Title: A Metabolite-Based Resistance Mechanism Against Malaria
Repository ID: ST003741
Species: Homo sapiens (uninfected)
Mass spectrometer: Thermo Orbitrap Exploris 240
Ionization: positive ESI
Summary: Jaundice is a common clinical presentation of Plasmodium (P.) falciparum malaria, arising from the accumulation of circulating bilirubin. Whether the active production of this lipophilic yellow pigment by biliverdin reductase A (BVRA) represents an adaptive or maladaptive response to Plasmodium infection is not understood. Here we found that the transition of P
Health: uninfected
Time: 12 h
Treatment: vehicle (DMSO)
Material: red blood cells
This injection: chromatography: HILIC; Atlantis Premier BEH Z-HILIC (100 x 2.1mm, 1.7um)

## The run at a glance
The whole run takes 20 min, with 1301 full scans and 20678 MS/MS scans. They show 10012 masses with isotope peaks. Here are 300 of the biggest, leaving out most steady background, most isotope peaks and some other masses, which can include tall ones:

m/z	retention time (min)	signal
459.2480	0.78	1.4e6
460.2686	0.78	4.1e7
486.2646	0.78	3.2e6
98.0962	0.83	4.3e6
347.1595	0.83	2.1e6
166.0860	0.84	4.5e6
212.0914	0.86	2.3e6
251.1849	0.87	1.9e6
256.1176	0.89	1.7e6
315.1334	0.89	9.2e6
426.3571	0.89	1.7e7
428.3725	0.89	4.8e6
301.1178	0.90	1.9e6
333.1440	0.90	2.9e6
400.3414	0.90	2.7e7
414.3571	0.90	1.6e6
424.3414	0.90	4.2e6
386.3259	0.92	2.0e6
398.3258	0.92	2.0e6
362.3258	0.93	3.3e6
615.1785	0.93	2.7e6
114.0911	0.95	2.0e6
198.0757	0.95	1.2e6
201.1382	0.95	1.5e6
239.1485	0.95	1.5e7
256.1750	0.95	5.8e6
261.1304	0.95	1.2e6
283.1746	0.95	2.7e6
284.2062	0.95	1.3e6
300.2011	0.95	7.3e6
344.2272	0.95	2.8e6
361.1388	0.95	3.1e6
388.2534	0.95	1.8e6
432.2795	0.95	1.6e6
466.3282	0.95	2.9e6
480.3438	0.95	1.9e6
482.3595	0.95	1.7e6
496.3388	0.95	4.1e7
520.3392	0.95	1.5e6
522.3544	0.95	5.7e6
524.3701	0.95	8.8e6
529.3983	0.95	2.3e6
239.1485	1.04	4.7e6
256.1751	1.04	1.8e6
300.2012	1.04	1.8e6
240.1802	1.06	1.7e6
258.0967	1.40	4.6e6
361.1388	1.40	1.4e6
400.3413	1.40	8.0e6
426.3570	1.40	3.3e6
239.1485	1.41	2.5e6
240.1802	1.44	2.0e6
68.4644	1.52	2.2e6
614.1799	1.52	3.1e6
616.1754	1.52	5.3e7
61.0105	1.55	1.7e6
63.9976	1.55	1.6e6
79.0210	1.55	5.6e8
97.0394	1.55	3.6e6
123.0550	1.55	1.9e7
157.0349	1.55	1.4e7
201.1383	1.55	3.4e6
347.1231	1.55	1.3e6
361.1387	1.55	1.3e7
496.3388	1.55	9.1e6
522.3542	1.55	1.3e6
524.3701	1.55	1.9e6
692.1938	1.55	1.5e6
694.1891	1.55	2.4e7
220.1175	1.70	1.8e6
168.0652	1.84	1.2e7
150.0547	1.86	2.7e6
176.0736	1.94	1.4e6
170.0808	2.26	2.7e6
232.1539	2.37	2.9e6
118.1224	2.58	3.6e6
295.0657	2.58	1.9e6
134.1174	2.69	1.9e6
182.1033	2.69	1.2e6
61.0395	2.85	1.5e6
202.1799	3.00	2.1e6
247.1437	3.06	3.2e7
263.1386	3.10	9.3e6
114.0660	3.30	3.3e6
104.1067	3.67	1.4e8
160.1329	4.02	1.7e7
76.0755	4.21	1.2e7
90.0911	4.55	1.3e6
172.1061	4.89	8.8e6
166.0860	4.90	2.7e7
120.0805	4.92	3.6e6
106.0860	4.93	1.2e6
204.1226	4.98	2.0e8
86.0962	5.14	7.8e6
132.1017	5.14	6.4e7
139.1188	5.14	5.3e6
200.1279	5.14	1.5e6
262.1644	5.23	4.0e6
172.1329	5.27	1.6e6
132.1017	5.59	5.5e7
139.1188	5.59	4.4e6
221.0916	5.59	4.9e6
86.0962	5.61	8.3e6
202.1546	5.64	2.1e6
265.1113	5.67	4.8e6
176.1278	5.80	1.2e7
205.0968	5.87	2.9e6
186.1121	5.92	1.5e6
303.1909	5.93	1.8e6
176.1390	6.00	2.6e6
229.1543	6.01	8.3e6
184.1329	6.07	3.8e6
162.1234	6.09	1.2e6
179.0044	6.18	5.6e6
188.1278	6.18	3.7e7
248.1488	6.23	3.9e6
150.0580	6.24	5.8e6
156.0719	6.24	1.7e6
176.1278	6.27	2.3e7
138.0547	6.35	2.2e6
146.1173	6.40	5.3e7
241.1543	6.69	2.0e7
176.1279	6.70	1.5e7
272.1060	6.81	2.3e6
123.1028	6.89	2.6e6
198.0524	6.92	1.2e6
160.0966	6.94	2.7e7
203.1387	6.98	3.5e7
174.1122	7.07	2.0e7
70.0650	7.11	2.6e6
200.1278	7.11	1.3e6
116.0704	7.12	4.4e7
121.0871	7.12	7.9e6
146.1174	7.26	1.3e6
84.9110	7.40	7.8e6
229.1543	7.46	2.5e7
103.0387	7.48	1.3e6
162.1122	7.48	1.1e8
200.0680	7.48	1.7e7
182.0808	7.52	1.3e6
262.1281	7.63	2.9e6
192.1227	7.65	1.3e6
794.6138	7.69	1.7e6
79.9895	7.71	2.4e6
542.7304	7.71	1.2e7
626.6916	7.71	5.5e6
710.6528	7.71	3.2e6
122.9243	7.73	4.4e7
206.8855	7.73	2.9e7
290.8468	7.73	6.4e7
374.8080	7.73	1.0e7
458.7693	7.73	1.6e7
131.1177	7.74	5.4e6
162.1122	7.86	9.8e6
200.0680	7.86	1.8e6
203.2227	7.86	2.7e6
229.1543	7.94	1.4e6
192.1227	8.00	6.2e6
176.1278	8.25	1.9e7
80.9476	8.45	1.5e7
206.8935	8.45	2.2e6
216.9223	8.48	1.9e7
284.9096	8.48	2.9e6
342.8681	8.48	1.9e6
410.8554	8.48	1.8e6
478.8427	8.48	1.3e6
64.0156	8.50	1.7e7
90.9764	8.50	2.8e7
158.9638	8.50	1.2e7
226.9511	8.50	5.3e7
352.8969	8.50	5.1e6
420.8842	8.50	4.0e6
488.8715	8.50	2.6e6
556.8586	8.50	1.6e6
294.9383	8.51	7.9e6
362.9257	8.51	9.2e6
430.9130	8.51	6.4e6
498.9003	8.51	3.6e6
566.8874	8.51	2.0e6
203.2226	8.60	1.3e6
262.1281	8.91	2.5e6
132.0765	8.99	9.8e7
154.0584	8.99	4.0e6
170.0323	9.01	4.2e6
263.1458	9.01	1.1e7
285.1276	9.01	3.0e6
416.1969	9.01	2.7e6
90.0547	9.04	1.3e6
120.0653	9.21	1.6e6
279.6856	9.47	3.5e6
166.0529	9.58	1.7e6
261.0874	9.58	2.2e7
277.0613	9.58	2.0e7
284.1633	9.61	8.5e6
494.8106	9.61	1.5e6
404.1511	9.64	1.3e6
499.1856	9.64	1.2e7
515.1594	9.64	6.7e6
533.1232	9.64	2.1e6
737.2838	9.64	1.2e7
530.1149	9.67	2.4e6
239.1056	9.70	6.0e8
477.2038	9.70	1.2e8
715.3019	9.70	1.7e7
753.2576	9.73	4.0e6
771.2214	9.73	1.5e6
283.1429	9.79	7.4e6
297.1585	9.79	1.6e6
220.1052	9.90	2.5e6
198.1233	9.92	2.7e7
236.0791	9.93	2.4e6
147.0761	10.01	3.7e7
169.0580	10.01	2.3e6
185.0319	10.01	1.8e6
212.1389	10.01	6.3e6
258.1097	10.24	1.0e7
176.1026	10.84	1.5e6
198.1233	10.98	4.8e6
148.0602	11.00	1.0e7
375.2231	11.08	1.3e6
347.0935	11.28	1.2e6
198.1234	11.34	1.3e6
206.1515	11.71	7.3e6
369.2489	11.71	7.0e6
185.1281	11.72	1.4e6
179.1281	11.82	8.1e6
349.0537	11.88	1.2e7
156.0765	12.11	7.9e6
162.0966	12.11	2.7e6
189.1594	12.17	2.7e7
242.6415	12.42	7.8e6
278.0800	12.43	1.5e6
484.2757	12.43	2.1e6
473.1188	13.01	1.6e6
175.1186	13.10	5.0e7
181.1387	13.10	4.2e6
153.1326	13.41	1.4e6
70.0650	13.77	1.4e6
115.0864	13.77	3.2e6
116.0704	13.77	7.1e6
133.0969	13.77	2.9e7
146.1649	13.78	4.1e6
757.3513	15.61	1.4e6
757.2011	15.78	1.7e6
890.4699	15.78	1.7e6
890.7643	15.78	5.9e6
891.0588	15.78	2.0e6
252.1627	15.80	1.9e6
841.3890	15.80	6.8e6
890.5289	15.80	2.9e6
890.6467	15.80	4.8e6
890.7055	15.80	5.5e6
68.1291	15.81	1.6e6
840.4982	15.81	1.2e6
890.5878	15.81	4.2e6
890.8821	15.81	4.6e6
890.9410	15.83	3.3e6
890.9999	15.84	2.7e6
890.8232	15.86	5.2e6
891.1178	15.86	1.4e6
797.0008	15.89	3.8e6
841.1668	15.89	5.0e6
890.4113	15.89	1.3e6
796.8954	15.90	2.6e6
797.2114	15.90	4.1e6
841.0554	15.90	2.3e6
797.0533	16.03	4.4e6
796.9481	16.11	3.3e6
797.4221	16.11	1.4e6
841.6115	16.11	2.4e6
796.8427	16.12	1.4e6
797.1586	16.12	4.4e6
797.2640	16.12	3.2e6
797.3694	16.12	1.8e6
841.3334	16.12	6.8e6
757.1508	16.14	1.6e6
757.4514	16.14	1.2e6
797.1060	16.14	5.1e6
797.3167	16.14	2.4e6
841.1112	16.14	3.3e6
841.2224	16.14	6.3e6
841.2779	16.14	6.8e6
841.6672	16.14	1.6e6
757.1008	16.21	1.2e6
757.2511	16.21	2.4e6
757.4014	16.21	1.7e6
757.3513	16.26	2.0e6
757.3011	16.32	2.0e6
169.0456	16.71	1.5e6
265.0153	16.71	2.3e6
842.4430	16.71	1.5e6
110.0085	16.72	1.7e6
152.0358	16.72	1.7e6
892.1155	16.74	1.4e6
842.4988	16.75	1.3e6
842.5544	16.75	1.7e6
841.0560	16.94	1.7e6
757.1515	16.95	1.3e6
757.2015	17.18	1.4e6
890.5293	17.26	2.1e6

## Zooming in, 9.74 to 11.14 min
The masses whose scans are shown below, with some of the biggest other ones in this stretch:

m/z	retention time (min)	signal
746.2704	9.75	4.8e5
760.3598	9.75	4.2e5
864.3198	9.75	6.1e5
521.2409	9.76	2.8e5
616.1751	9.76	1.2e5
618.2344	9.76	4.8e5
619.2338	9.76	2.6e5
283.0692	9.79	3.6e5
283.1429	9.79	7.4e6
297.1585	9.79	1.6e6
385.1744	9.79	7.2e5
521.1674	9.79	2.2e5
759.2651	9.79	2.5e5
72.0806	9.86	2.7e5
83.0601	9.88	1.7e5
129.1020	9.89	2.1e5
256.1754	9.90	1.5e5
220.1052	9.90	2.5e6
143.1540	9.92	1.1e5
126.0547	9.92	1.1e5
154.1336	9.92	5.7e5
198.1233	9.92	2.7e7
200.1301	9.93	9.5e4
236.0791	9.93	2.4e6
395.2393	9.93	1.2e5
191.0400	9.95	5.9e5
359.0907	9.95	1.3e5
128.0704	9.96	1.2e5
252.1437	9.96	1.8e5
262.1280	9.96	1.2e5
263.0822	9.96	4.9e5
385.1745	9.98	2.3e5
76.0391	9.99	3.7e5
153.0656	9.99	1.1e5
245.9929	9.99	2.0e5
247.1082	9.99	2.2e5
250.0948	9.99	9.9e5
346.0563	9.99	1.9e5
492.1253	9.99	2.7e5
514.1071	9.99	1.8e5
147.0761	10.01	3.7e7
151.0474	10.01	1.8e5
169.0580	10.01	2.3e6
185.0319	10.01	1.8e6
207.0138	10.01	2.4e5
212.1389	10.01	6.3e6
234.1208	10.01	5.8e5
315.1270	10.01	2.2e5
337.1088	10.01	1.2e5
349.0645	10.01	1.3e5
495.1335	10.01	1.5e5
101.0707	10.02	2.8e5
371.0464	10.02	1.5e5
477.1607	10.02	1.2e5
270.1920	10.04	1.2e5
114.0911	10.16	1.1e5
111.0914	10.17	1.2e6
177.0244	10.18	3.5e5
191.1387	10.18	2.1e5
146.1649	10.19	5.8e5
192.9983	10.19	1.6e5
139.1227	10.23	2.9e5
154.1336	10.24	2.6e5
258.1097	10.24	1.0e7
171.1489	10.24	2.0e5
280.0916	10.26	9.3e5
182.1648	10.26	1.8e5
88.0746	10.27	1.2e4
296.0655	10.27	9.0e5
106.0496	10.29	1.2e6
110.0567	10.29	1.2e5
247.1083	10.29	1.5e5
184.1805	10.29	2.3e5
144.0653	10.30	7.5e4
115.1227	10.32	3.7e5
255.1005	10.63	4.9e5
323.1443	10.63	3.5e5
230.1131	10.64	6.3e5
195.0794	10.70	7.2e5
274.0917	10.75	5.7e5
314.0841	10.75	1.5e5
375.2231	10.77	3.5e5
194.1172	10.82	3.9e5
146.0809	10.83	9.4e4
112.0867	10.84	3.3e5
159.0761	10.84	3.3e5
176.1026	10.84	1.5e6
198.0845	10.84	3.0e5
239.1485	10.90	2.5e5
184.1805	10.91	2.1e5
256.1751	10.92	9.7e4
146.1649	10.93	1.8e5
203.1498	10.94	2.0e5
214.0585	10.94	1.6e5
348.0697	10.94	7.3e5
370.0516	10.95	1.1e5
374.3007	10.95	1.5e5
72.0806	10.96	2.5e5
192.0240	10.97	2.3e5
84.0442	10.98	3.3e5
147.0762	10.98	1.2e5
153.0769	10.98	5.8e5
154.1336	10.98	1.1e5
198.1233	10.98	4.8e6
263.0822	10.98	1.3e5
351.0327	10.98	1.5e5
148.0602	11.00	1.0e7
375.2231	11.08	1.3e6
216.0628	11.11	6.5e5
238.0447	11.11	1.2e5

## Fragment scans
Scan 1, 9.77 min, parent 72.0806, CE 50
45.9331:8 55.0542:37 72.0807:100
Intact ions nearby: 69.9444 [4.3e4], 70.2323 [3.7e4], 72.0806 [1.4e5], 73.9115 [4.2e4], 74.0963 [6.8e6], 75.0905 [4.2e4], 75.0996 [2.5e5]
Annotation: Ion formula C4H10N+; adduct and structure open. This scan alone may not settle the call.
Assigned peaks: 72.0807: precursor; 55.0542: C4H7+ loss of NH3

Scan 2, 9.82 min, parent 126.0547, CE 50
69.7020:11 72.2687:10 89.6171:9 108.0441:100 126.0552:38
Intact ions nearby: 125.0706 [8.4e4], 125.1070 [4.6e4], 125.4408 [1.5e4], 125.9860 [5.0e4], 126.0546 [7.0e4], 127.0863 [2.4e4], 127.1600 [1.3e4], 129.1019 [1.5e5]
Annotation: Ion formula C6H8NO2+; adduct and structure open. This scan alone may not settle the call.
Assigned peaks: 126.0552: precursor; 108.0441: C6H6NO+ loss of H2O

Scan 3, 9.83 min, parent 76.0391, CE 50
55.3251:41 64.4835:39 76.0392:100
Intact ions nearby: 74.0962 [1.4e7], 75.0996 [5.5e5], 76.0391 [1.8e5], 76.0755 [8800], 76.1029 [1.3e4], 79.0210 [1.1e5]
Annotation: Ion formula probably C2H6NO2+. This scan alone may not settle the call.

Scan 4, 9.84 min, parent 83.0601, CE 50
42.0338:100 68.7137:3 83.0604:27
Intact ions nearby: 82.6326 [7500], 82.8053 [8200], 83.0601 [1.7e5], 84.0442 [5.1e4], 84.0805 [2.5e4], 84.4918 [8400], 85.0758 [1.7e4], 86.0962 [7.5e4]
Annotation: Ion formula C4H7N2+; adduct and structure open. This scan alone may not settle the call.
Assigned peaks: 83.0604: precursor; 42.0338: C2H4N+ loss of C2H3N

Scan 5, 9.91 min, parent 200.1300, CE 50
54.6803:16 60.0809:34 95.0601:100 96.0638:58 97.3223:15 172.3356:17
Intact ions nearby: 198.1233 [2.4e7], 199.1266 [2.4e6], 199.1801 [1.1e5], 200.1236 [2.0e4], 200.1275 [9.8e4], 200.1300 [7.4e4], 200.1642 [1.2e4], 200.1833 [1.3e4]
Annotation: Tentatively Hercynine, C[N+](C)(C)C(Cc1cnc[nH]1)C(=O)[O-] (C9H15N3O2, [M+H]+). The selected precursor is its M+2 isotope peak. The spectrum may be mixed.

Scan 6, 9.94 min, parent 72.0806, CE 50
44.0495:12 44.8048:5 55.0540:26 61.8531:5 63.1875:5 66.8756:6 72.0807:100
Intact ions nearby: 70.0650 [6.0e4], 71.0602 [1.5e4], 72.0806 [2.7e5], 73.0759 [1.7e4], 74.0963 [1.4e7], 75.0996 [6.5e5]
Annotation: C4H10N+; most likely C4H9N as [M+H]+. No structure assigned.
Assigned peaks: 72.0807: precursor; 55.0540: C4H7+ loss of NH3; 44.0495: C2H6N+ loss of C2H4
Structure candidates, most likely first: Pyrrolidine, C1CCNC1 as [M+H]+ 22%; 1-aminobutan-2-ol, CCC(O)CN as [M+H-H2O]+ 3%; something else 75%

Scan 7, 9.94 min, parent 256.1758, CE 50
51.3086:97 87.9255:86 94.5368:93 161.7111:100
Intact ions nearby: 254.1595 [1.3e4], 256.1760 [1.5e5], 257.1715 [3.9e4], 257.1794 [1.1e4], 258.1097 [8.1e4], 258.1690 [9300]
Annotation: Ion formula probably C10H26NO6+. Another ion of the same compound would help confirm this. Some main peaks are unassigned, so the spectrum may be mixed.

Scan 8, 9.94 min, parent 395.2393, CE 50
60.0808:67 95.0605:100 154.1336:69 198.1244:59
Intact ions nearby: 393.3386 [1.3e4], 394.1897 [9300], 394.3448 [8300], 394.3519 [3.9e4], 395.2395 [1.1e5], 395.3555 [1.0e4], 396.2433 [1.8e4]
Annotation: Tentatively Hercynine, C[N+](C)(C)C(Cc1cnc[nH]1)C(=O)[O-] (C9H15N3O2, [2M+H]+). Likely class: Carboxylic acids and derivatives. Another ion of the same compound would help confirm this.
Assigned peaks: 154.1336: C8H16N3+; 95.0605: C5H7N2+; 60.0808: C3H10N+

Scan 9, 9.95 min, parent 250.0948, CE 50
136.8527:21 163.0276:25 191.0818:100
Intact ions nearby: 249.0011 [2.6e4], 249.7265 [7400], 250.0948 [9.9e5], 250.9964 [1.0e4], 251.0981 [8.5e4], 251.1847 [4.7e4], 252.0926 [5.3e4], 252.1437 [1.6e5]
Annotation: Ion formula C10H17KN3O2+; adduct and structure open. Another ion of the same compound would help confirm this.
Assigned peaks: 163.0276: C6H8KN2O+ loss of C4H9NO

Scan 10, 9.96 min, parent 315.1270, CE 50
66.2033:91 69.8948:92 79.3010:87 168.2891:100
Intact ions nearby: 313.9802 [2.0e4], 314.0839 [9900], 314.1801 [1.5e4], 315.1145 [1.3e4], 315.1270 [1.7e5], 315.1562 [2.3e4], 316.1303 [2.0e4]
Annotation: Ion formula C10H20N4NaO6+; adduct and structure open. Another ion of the same compound would help confirm this. Some main peaks are unassigned, so the spectrum may be mixed.

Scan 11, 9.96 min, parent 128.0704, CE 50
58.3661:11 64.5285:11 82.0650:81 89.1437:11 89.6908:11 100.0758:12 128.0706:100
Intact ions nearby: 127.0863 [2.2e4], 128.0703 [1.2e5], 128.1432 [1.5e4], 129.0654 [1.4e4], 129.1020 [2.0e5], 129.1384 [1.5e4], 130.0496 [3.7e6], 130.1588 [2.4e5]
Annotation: Ion formula C6H10NO2+; adduct and structure open. This scan alone may not settle the call.
Assigned peaks: 128.0706: precursor; 100.0758: C5H10NO+ loss of CO; 82.0650: C5H8N+ loss of CH2O2
Structure candidates, most likely first: O=C(O)C1=NCCCC1 as [M+H]+ 28%; Isoguvacine, O=C(O)C1=CCNCC1 as [M+H]+ 6%; O=C(O)C1CCC(O)CN1 as [M+H-H2O]+ 4%; 4-Methylene-proline, C=C1CNC(C(=O)O)C1 as [M+H]+ 4%; something else 58%

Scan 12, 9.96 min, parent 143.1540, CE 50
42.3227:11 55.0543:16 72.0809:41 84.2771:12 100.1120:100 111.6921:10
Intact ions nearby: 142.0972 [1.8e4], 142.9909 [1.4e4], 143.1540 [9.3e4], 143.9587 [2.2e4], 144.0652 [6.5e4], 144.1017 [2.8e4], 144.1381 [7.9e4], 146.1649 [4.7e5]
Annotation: Ion formula C8H19N2+; adduct and structure open.
Assigned peaks: 100.1120: C6H14N+ loss of C2H5N; 72.0809: C4H10N+ loss of C4H9N; 55.0543: C4H7+ loss of C4H12N2

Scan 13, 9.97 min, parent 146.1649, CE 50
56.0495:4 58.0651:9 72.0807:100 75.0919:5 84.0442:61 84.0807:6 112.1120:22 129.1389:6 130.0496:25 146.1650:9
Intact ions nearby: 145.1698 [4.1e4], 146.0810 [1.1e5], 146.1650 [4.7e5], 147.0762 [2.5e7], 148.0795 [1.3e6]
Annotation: C7H19N3, seen as [M+H]+; assigned to spermidine, NCCCCNCCCN. Some main peaks are unassigned, so the spectrum may be mixed.

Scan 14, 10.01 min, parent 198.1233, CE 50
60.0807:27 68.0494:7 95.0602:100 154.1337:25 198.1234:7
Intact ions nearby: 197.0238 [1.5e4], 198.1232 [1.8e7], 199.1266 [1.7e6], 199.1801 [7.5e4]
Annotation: Comes out with scan 8, and together they fit one molecule, C9H15N3O2, as [2M+H]+ there and [M+H]+ here. [M+H]+ of C9H15N3O2, probably Hercynine, C[N+](C)(C)C(Cc1cnc[nH]1)C(=O)[O-]. Likely class: Carboxylic acids and derivatives.
Assigned peaks: 198.1234: precursor; 154.1337: C8H16N3+ loss of CO2; 95.0602: C5H7N2+; 68.0494: C4H6N+; 60.0807: C3H10N+ protonated trimethylamine
Structure candidates for C9H15N3O2 [M+H]+, most likely first: Hercynine, C[N+](C)(C)C(Cc1cnc[nH]1)C(=O)[O-] 71%; something else 29%

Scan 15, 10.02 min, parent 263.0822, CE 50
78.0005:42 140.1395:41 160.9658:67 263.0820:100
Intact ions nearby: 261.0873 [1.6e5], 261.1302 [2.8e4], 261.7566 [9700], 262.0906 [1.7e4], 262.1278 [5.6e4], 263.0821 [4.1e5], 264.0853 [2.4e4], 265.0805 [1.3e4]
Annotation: Ion formula C8H20KN2O3S+; adduct and structure open. Another ion of the same compound would help confirm this.
Assigned peaks: 263.0820: precursor; 160.9658: C3H6KO3S+; 78.0005: CH4NOS+

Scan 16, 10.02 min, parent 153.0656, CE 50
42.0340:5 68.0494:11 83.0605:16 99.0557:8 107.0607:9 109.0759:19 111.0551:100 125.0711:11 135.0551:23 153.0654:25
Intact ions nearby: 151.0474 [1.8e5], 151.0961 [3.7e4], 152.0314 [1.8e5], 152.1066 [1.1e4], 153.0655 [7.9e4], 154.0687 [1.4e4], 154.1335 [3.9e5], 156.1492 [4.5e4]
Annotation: Ion formula C7H9N2O2+; adduct and structure open.
Assigned peaks: 153.0654: precursor; 135.0551: C7H7N2O+ loss of H2O; 125.0711: C6H9N2O+ loss of CO; 111.0551: C5H7N2O+ loss of C2H2O; 109.0759: C6H9N2+ loss of CO2; 107.0607: C6H7N2+ loss of CH2O2; 99.0557: C4H7N2O+ loss of C3H2O; 83.0605: C4H7N2+ loss of C3H2O2; 68.0494: C4H6N+ loss of C3H3NO2; 42.0340: C2H4N+

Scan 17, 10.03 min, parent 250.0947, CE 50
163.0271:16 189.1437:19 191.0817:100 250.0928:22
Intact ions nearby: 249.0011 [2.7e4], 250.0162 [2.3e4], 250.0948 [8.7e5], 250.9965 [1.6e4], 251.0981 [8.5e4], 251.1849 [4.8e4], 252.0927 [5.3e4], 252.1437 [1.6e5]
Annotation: Ion formula C10H17KN3O2+; adduct and structure open. Another ion of the same compound would help confirm this.
Assigned peaks: 250.0928: precursor; 163.0271: C6H8KN2O+ loss of C4H9NO

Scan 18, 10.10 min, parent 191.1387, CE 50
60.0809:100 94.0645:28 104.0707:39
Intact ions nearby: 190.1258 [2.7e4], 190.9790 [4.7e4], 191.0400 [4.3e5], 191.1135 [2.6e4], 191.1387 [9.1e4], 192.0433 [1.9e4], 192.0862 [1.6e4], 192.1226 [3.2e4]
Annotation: Ion formula C8H19N2O3+; adduct and structure open.
Assigned peaks: 104.0707: C4H10NO2+ loss of C4H9NO; 94.0645: C6H8N+; 60.0809: C3H10N+

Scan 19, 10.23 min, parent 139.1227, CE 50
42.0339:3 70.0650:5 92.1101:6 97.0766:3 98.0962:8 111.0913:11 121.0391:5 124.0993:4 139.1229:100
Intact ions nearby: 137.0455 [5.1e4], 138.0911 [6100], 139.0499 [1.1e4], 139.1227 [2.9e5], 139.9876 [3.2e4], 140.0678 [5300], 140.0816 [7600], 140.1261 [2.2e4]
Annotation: Ion formula C8H15N2+; adduct and structure open.
Assigned peaks: 139.1229: precursor; 111.0913: C6H11N2+ loss of C2H4; 98.0962: C6H12N+ loss of C2H3N; 97.0766: C5H9N2+ loss of C3H6; 70.0650: C4H8N+ loss of C4H7N; 42.0339: C2H4N+ loss of C6H11N

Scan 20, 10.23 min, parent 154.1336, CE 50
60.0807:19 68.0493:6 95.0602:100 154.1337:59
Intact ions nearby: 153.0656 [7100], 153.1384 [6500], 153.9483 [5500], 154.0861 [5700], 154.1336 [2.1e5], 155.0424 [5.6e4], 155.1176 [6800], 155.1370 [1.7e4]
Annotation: Ion formula C8H16N3+; adduct and structure open. Possibly formed in the source.
Assigned peaks: 154.1337: precursor; 95.0602: C5H7N2+ loss of C3H9N; 68.0493: C4H6N+ loss of C4H10N2; 60.0807: C3H10N+ loss of C5H6N2

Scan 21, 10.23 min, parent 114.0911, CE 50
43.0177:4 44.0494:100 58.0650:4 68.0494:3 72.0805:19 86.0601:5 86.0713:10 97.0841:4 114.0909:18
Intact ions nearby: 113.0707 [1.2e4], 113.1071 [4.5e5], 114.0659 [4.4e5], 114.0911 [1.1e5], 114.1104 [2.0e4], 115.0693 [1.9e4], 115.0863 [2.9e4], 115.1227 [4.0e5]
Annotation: Ion formula C6H12NO+; adduct and structure open.
Assigned peaks: 114.0909: precursor; 86.0601: C4H8NO+ loss of C2H4; 72.0805: C4H10N+ loss of C2H2O; 44.0494: C2H6N+ loss of C4H6O; 43.0177: C2H3O+ loss of C4H9N

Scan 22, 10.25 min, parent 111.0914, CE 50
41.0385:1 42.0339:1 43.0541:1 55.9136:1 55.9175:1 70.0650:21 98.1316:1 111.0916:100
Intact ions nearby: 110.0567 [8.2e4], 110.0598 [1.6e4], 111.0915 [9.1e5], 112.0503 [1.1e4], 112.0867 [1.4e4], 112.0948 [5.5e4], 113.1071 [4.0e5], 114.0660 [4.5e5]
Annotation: Ion formula C6H11N2+; adduct and structure open.
Assigned peaks: 111.0916: precursor; 70.0650: C4H8N+ loss of C2H3N; 43.0541: C3H7+ loss of C3H4N2; 42.0339: C2H4N+ loss of C4H7N

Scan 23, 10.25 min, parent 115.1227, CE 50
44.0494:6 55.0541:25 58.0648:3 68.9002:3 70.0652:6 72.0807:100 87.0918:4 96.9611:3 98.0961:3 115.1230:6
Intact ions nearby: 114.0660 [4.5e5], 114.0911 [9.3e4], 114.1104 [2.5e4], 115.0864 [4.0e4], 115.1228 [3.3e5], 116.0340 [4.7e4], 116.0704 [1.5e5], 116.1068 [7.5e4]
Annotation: C6H15N2+; most likely C6H14N2 as [M+H]+. No structure assigned.
Assigned peaks: 115.1230: precursor; 72.0807: C4H10N+ loss of C2H5N; 70.0652: C4H8N+ loss of C2H7N; 55.0541: C4H7+ loss of C2H8N2; 44.0494: C2H6N+ loss of C4H9N
Structure candidates for C6H14N2 [M+H]+, most likely first: 2,4,5-trimethylimidazolidine, CC1NC(C)C(C)N1 5%; 2-methyl-1,3-diazepane, CC1NCCCCN1 4%; N'-ethenylbutane-1,4-diamine, C=CNCCCCN 4%; 2-(aziridin-1-yl)-2-methylpropan-1-amine, CC(C)(CN)N1CC1 3%; something else 84%

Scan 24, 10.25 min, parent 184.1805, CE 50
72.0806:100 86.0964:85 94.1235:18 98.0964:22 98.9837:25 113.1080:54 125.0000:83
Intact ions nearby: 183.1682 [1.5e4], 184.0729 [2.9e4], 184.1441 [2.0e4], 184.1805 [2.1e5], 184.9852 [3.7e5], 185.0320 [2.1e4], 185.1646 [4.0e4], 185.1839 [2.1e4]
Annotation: Ion formula C10H22N3+; adduct and structure open.
Assigned peaks: 113.1080: C6H13N2+ loss of C4H9N; 98.0964: C6H12N+ loss of C4H10N2; 86.0964: C5H12N+ loss of C5H10N2; 72.0806: C4H10N+

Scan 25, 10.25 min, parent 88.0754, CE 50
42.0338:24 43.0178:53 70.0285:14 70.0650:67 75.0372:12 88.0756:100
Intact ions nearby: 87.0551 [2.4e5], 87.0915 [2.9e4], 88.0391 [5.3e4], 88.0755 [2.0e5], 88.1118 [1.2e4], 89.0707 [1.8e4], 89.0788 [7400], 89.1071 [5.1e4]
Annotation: Ion formula C4H10NO+; adduct and structure open. Possibly formed in the source.
Assigned peaks: 88.0756: precursor; 70.0650: C4H8N+ loss of H2O; 43.0178: C2H3O+ loss of C2H7N; 42.0338: C2H4N+ loss of C2H6O

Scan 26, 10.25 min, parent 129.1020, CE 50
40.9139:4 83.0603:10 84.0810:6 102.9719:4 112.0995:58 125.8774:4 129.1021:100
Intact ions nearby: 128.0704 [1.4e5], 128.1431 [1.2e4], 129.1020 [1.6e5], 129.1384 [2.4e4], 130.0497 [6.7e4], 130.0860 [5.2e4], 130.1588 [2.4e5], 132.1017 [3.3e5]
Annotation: Ion formula C6H13N2O+; adduct and structure open.
Assigned peaks: 129.1021: precursor; 84.0810: C5H10N+ loss of CH3NO; 83.0603: C4H7N2+ loss of C2H6O
Structure candidates for C6H12N2O [M+H]+, most likely first: CCC1=NCCCN1O 7%; 1-ethyl-3-hydroxy-2-methyl-2H-imidazole, CCN1C=CN(O)C1C 6%; 1-oxido-4-aza-1-azoniabicyclo[2.2.2]octane, [O-][N+]12CCN(CC1)CC2 5%; CCN1CCCC1=NO (in silico) 5%; something else 77%

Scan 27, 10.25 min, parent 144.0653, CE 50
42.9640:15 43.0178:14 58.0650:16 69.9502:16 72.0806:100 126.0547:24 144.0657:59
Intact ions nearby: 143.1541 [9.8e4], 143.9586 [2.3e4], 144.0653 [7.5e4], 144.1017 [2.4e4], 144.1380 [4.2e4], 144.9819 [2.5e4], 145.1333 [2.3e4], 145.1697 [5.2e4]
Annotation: Ion formula C6H10NO3+; adduct and structure open. Possibly formed in the source.
Assigned peaks: 144.0657: precursor; 126.0547: C6H8NO2+ loss of H2O; 72.0806: C4H10N+ loss of C2O3; 58.0650: C3H8N+ loss of C3H2O3; 43.0178: C2H3O+

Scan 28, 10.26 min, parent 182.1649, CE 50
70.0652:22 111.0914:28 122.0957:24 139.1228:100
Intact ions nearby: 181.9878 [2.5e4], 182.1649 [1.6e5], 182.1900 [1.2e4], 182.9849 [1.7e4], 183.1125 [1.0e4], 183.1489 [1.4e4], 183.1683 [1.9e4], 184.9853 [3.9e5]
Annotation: Ion formula C10H20N3+; adduct and structure open.
Assigned peaks: 139.1228: C8H15N2+ loss of C2H5N; 122.0957: C8H12N+ loss of C2H8N2; 111.0914: C6H11N2+ loss of C4H9N; 70.0652: C4H8N+

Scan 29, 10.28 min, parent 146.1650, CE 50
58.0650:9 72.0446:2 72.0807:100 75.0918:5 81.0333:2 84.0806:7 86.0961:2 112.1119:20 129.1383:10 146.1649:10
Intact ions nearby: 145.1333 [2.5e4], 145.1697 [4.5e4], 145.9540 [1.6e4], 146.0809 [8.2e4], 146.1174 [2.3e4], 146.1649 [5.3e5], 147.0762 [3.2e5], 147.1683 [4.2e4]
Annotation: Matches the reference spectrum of spermidine. Formula C7H19N3, ion [M+H]+, structure NCCCCNCCCN.
Assigned peaks: 146.1649: precursor; 129.1383: C7H17N2+ loss of NH3; 75.0918: C3H11N2+ loss of C4H9N; 72.0807: C4H10N+ from *CCCCN; 58.0650: C3H8N+ loss of C4H12N2

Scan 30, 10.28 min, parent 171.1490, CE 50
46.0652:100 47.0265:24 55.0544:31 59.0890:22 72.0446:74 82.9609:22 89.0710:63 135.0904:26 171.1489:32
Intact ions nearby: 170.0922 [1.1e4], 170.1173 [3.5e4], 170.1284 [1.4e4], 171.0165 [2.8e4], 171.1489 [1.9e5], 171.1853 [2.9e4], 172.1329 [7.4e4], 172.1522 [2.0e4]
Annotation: C9H19N2O+; most likely C9H18N2O as [M+H]+. No structure assigned.
Assigned peaks: 171.1489: precursor; 89.0710: C3H9N2O+ loss of C6H10; 72.0446: C3H6NO+ loss of C6H13N; 55.0544: C4H7+; 46.0652: C2H8N+
Structure candidates for C9H18N2O [M+H]+, most likely first: 3-Cyclohexyl-1,1-dimethylurea, CN(C)C(=O)NC1CCCCC1 30%; something else 70%

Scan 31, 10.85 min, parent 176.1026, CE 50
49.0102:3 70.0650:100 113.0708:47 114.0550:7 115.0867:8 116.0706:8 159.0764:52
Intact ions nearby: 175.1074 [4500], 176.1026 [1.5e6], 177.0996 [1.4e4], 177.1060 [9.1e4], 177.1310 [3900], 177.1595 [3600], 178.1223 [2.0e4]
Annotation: C6H13N3O3, seen as [M+H]+. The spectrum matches Citrulline, NC(=O)NCCCC(N)C(=O)O (MSI level 2).
Assigned peaks: 159.0764: C6H11N2O3+ loss of NH3; 116.0706: C5H10NO2+ from *CCCC(N)C(=O)O; 115.0867: C5H11N2O+ loss of CH3NO2; 114.0550: C5H8NO2+ loss of CH6N2O; 113.0708: C5H9N2O+ loss of CH5NO2; 70.0650: C4H8N+

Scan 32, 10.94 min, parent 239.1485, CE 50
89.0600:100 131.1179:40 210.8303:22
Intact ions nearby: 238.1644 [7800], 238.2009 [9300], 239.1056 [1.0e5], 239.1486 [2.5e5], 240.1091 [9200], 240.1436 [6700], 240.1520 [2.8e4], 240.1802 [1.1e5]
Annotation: Ion formula C10H23O6+; adduct and structure open.
Assigned peaks: 89.0600: C4H9O2+
Structure candidates for C10H22O6 [M+H]+, most likely first: pentaethylene glycol, OCCOCCOCCOCCOCCO 48%; something else 52%

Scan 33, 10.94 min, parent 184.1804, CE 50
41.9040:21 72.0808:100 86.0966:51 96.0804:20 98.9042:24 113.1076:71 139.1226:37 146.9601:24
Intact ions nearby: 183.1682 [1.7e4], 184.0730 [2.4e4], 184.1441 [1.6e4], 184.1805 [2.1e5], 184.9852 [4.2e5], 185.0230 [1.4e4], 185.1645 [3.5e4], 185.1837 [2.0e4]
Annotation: Ion formula C10H22N3+; adduct and structure open.
Assigned peaks: 139.1226: C8H15N2+ loss of C2H7N; 113.1076: C6H13N2+ loss of C4H9N; 96.0804: C6H10N+ loss of C4H12N2; 86.0966: C5H12N+ loss of C5H10N2; 72.0808: C4H10N+

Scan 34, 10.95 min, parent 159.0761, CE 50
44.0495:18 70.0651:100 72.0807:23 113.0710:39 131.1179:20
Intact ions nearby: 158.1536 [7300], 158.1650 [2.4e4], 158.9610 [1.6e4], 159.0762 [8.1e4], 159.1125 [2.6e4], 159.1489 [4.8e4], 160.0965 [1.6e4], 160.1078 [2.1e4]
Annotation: Appears at about the same time as scan 31, and together they fit one molecule, C6H13N3O3, as [M+H]+ there and [M+H-NH3]+ here. So this ion is probably C6H11N2O3+.
Assigned peaks: 113.0710: C5H9N2O+ loss of CH2O2; 72.0807: C4H10N+ loss of C2HNO3; 70.0651: C4H8N+ loss of C2H3NO3; 44.0495: C2H6N+
Structure candidates for C6H10N2O3 [M+H]+, most likely first: 6-methyl-2-oxo-1,3-diazinane-4-carboxylic acid, CC1CC(C(=O)O)NC(=O)N1 21%; 2-oxo-1,3-diazepane-4-carboxylic acid, O=C1NCCCC(C(=O)O)N1 4%; something else 75%

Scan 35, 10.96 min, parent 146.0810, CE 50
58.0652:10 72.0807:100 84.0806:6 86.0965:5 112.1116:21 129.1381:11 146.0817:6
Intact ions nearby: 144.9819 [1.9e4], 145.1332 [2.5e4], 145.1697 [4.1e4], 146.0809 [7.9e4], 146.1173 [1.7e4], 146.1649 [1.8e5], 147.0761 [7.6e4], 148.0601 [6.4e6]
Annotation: C6H12NO3+; most likely C6H11NO3 as [M+H]+. No structure assigned.
Assigned peaks: 146.0817: precursor; 84.0806: C5H10N+ loss of CH2O3; 72.0807: C4H10N+ loss of C2H2O3; 58.0652: C3H8N+ loss of C3H4O3

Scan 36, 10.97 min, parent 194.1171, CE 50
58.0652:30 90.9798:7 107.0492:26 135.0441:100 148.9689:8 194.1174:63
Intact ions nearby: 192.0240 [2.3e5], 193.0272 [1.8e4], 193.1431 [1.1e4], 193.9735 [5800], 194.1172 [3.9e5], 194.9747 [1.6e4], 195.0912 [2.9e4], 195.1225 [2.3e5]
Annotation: Losses from the precursor: C3H9N to 135.0441. Low-mass fragments fit 107.0492 C7H7O+, 58.0652 C3H8N+. No formula scored well. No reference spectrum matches.

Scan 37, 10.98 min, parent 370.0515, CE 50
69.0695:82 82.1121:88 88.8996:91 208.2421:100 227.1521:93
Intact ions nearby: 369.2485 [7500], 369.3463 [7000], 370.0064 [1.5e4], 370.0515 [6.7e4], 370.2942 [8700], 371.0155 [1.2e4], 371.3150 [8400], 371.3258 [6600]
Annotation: Ion formula C10H14N5NaO7P+; adduct and structure open. This scan alone may not settle the call. Some main peaks are unassigned, so the spectrum may be mixed.

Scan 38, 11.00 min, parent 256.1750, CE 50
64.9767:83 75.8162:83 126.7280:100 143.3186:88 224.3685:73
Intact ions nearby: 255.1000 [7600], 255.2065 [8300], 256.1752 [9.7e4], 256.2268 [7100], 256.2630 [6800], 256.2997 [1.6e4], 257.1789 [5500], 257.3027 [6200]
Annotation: Ion formula probably C10H26NO6+. Another ion of the same compound would help confirm this. Some main peaks are unassigned, so the spectrum may be mixed.

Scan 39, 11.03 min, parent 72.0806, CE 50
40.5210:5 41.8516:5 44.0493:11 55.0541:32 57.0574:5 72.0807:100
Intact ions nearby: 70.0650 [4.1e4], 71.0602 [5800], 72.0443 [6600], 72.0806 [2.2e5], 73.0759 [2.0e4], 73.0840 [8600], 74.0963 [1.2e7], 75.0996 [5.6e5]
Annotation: C4H10N+; most likely C4H9N as [M+H]+. No structure assigned.
Assigned peaks: 72.0807: precursor; 55.0541: C4H7+ loss of NH3; 44.0493: C2H6N+ loss of C2H4
Structure candidates, most likely first: Pyrrolidine, C1CCNC1 as [M+H]+ 21%; 1-amino-2-methylpropan-2-ol, CC(C)(O)CN as [M+H-H2O]+ 5%; something else 74%

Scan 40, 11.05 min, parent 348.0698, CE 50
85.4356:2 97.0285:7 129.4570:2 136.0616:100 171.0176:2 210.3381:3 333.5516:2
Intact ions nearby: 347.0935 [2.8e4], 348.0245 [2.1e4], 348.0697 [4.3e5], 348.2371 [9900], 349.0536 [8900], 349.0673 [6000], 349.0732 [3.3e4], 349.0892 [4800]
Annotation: Tentatively adenosine 5'-monophosphate, Nc1ncnc2c1ncn2C1OC(COP(=O)(O)O)C(O)C1O or a related isomer (C10H14N5O7P, [M+H]+).
Assigned peaks: 136.0616: C5H6N5+; 97.0285: C5H5O2+
Structure candidates for C10H14N5O7P [M+H]+, most likely first: adenosine 5'-monophosphate, Nc1ncnc2c1ncn2C1OC(COP(=O)(O)O)C(O)C1O 48%; 2'-Adenylic acid, Nc1ncnc2c1ncn2C1OC(CO)C(O)C1OP(=O)(O)O 11%; 7-(5-O-phosphono-ribofuranosyl)-7H-purin-2-amine, N=c1nc2ncn(C3OC(COP(=O)(O)O)C(O)C3O)c2c[nH]1 3%; something else 38%

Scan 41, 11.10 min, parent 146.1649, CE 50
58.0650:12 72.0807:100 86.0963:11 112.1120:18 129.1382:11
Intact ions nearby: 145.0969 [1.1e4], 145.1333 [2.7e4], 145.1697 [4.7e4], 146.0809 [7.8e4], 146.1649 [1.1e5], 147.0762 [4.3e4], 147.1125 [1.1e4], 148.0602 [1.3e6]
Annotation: [M+H]+ of C7H19N3; probably spermidine, NCCCCNCCCN or a near isomer.
Assigned peaks: 129.1382: C7H17N2+ loss of NH3; 86.0963: C5H12N+ loss of C2H8N2; 72.0807: C4H10N+ loss of C3H10N2; 58.0650: C3H8N+ loss of C4H12N2
Structure candidates for C7H19N3 [M+H]+, most likely first: spermidine, NCCCCNCCCN 48%; something else 52%

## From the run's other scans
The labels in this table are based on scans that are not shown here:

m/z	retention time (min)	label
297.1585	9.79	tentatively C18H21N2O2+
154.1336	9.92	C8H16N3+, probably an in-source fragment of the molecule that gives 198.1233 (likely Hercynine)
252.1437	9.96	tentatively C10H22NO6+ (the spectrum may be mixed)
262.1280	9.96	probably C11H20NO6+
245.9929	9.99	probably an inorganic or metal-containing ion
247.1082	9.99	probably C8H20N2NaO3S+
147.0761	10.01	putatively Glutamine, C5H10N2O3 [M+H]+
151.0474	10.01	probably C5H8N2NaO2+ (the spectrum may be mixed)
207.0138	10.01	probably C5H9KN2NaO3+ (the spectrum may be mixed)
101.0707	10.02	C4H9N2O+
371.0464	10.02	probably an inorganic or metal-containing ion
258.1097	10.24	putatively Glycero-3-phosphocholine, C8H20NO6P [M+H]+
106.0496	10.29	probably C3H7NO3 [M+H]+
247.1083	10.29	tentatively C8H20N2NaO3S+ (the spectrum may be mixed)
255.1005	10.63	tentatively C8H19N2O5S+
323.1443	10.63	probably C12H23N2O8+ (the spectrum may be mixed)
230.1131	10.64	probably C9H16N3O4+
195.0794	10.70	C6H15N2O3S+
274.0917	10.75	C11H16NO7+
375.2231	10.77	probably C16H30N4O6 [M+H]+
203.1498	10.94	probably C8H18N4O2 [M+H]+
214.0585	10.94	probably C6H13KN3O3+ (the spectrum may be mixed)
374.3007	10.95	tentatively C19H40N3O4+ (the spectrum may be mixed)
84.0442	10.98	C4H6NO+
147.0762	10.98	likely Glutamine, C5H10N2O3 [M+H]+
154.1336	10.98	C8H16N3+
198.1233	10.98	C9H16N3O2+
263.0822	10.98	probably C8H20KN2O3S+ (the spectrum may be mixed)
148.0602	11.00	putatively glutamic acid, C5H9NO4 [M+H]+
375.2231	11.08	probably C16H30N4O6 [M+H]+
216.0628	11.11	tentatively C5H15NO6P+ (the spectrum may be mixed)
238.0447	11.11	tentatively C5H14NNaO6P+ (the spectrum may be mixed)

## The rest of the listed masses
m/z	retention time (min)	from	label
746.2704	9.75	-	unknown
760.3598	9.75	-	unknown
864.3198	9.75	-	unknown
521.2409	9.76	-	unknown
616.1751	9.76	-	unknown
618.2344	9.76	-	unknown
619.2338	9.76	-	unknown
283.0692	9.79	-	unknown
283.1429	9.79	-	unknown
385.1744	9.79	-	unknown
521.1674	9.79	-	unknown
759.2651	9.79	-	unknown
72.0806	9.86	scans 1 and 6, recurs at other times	probably C4H9N [M+H]+ (perhaps background, or a peak's tail)
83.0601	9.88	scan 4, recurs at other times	probably C4H7N2+ (perhaps background, or a peak's tail)
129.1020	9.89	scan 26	C6H13N2O+
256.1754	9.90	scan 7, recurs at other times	tentatively C10H26NO6+ (the spectrum may be mixed) (perhaps background, or a peak's tail)
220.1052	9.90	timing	probably [M+Na]+ of the molecule that gives 198.1233 (likely Hercynine)
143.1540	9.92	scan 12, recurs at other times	C8H19N2+ (perhaps background, or a peak's tail)
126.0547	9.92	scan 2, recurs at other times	probably C6H8NO2+ (perhaps background, or a peak's tail)
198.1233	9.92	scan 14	likely Hercynine, C9H15N3O2 [M+H]+
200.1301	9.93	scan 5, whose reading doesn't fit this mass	unknown
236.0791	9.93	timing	probably [M+K]+ of the molecule that gives 198.1233 (likely Hercynine)
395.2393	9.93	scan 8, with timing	probably [2M+H]+ of the molecule that gives 198.1233 (likely Hercynine)
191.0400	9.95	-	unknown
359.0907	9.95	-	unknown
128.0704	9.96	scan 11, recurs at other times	probably C6H10NO2+ (perhaps background, or a peak's tail)
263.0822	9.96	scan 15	probably C8H20KN2O3S+
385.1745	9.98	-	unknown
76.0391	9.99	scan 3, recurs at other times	tentatively C2H6NO2+ (perhaps background, or a peak's tail)
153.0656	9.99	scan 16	C7H9N2O2+
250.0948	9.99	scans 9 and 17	probably C10H17KN3O2+, which with 212.1389 and 234.1208 fits [M+K]+ of C10H17N3O2
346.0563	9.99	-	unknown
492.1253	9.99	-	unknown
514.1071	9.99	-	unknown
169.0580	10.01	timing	probably [M+Na]+ of the molecule that gives 147.0761 (putatively Glutamine)
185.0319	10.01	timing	probably [M+K]+ of the molecule that gives 147.0761 (putatively Glutamine)
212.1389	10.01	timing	probably [M+H]+ of the molecule that gives 250.0948 (C10H17N3O2)
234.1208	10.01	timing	probably [M+Na]+ of the molecule that gives 250.0948 (C10H17N3O2)
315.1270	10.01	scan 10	probably C10H20N4NaO6+ (the spectrum may be mixed)
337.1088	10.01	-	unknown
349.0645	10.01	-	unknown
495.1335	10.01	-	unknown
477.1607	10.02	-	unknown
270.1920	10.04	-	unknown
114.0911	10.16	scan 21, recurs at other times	C6H12NO+ (perhaps background, or a peak's tail)
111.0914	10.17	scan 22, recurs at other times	C6H11N2+ (perhaps background, or a peak's tail)
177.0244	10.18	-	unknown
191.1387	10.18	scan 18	C8H19N2O3+
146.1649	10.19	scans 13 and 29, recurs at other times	likely spermidine, C7H19N3 [M+H]+ (the spectrum may be mixed) (perhaps background, or a peak's tail)
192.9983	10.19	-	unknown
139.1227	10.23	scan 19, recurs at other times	C8H15N2+ (perhaps background, or a peak's tail)
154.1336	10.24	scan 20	C8H16N3+
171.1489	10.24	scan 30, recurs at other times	probably C9H18N2O [M+H]+ (perhaps background, or a peak's tail)
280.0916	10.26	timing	probably [M+Na]+ of the molecule that gives 258.1097 (putatively Glycero-3-phosphocholine)
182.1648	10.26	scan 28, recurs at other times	C10H20N3+ (perhaps background, or a peak's tail)
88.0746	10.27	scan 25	C4H10NO+
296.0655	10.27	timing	probably [M+K]+ of the molecule that gives 258.1097 (putatively Glycero-3-phosphocholine)
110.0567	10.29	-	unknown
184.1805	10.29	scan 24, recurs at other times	C10H22N3+ (perhaps background, or a peak's tail)
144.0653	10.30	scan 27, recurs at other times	C6H10NO3+ (perhaps background, or a peak's tail)
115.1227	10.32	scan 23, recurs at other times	probably C6H14N2 [M+H]+ (perhaps background, or a peak's tail)
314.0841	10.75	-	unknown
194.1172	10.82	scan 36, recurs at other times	unknown (perhaps background, or a peak's tail)
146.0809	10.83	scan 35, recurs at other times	probably C6H11NO3 [M+H]+ (perhaps background, or a peak's tail)
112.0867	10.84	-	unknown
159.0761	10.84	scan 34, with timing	probably [M+H-NH3]+ of the molecule that gives 176.1026 (putatively Citrulline)
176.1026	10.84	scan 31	putatively Citrulline, C6H13N3O3 [M+H]+
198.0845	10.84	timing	probably [M+Na]+ of the molecule that gives 176.1026 (putatively Citrulline)
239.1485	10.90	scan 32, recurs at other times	C10H23O6+ (perhaps background, or a peak's tail)
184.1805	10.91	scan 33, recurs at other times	C10H22N3+ (perhaps background, or a peak's tail)
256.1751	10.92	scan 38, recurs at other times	tentatively C10H26NO6+ (the spectrum may be mixed) (perhaps background, or a peak's tail)
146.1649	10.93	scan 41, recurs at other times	likely spermidine or an isomer, C7H19N3 [M+H]+ (perhaps background, or a peak's tail)
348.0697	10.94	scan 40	tentatively adenosine 5'-monophosphate or an isomer, C10H14N5O7P [M+H]+
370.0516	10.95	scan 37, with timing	probably [M+Na]+ of the molecule that gives 348.0697 (tentatively adenosine 5'-monophosphate or an isomer)
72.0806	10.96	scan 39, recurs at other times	probably C4H9N [M+H]+ (perhaps background, or a peak's tail)
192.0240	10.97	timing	probably [M+2Na-H]+ of the molecule that gives 148.0602 (putatively glutamic acid)
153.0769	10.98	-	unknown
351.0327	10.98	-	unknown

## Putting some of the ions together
- At 9.92 min, 5 masses probably come from one molecule, likely Hercynine (C9H15N3O2): 198.1233 [M+H]+, 220.1052 [M+Na]+, 236.0791 [M+K]+, 395.2393 [2M+H]+ and 154.1336 fragment.
- At 9.99 min, 3 masses probably come from one molecule, C10H17N3O2: 250.0948 [M+K]+, 212.1389 [M+H]+ and 234.1208 [M+Na]+.
- At 10.01 min, 3 masses probably come from one molecule, putatively Glutamine (C5H10N2O3): 147.0761 [M+H]+, 169.0580 [M+Na]+ and 185.0319 [M+K]+.
- At 10.24 min, 3 masses probably come from one molecule, putatively Glycero-3-phosphocholine (C8H20NO6P): 258.1097 [M+H]+, 280.0916 [M+Na]+ and 296.0655 [M+K]+.
- At 10.84 min, 3 masses probably come from one molecule, putatively Citrulline (C6H13N3O3): 176.1026 [M+H]+, 198.0845 [M+Na]+ and 159.0761 [M+H-NH3]+.
- At 10.94 min, 2 masses probably come from one molecule, tentatively adenosine 5'-monophosphate or an isomer (C10H14N5O7P): 348.0697 [M+H]+ and 370.0516 [M+Na]+.
- At 11.00 min, 2 masses probably come from one molecule, putatively glutamic acid (C5H9NO4): 148.0602 [M+H]+ and 192.0240 [M+2Na-H]+.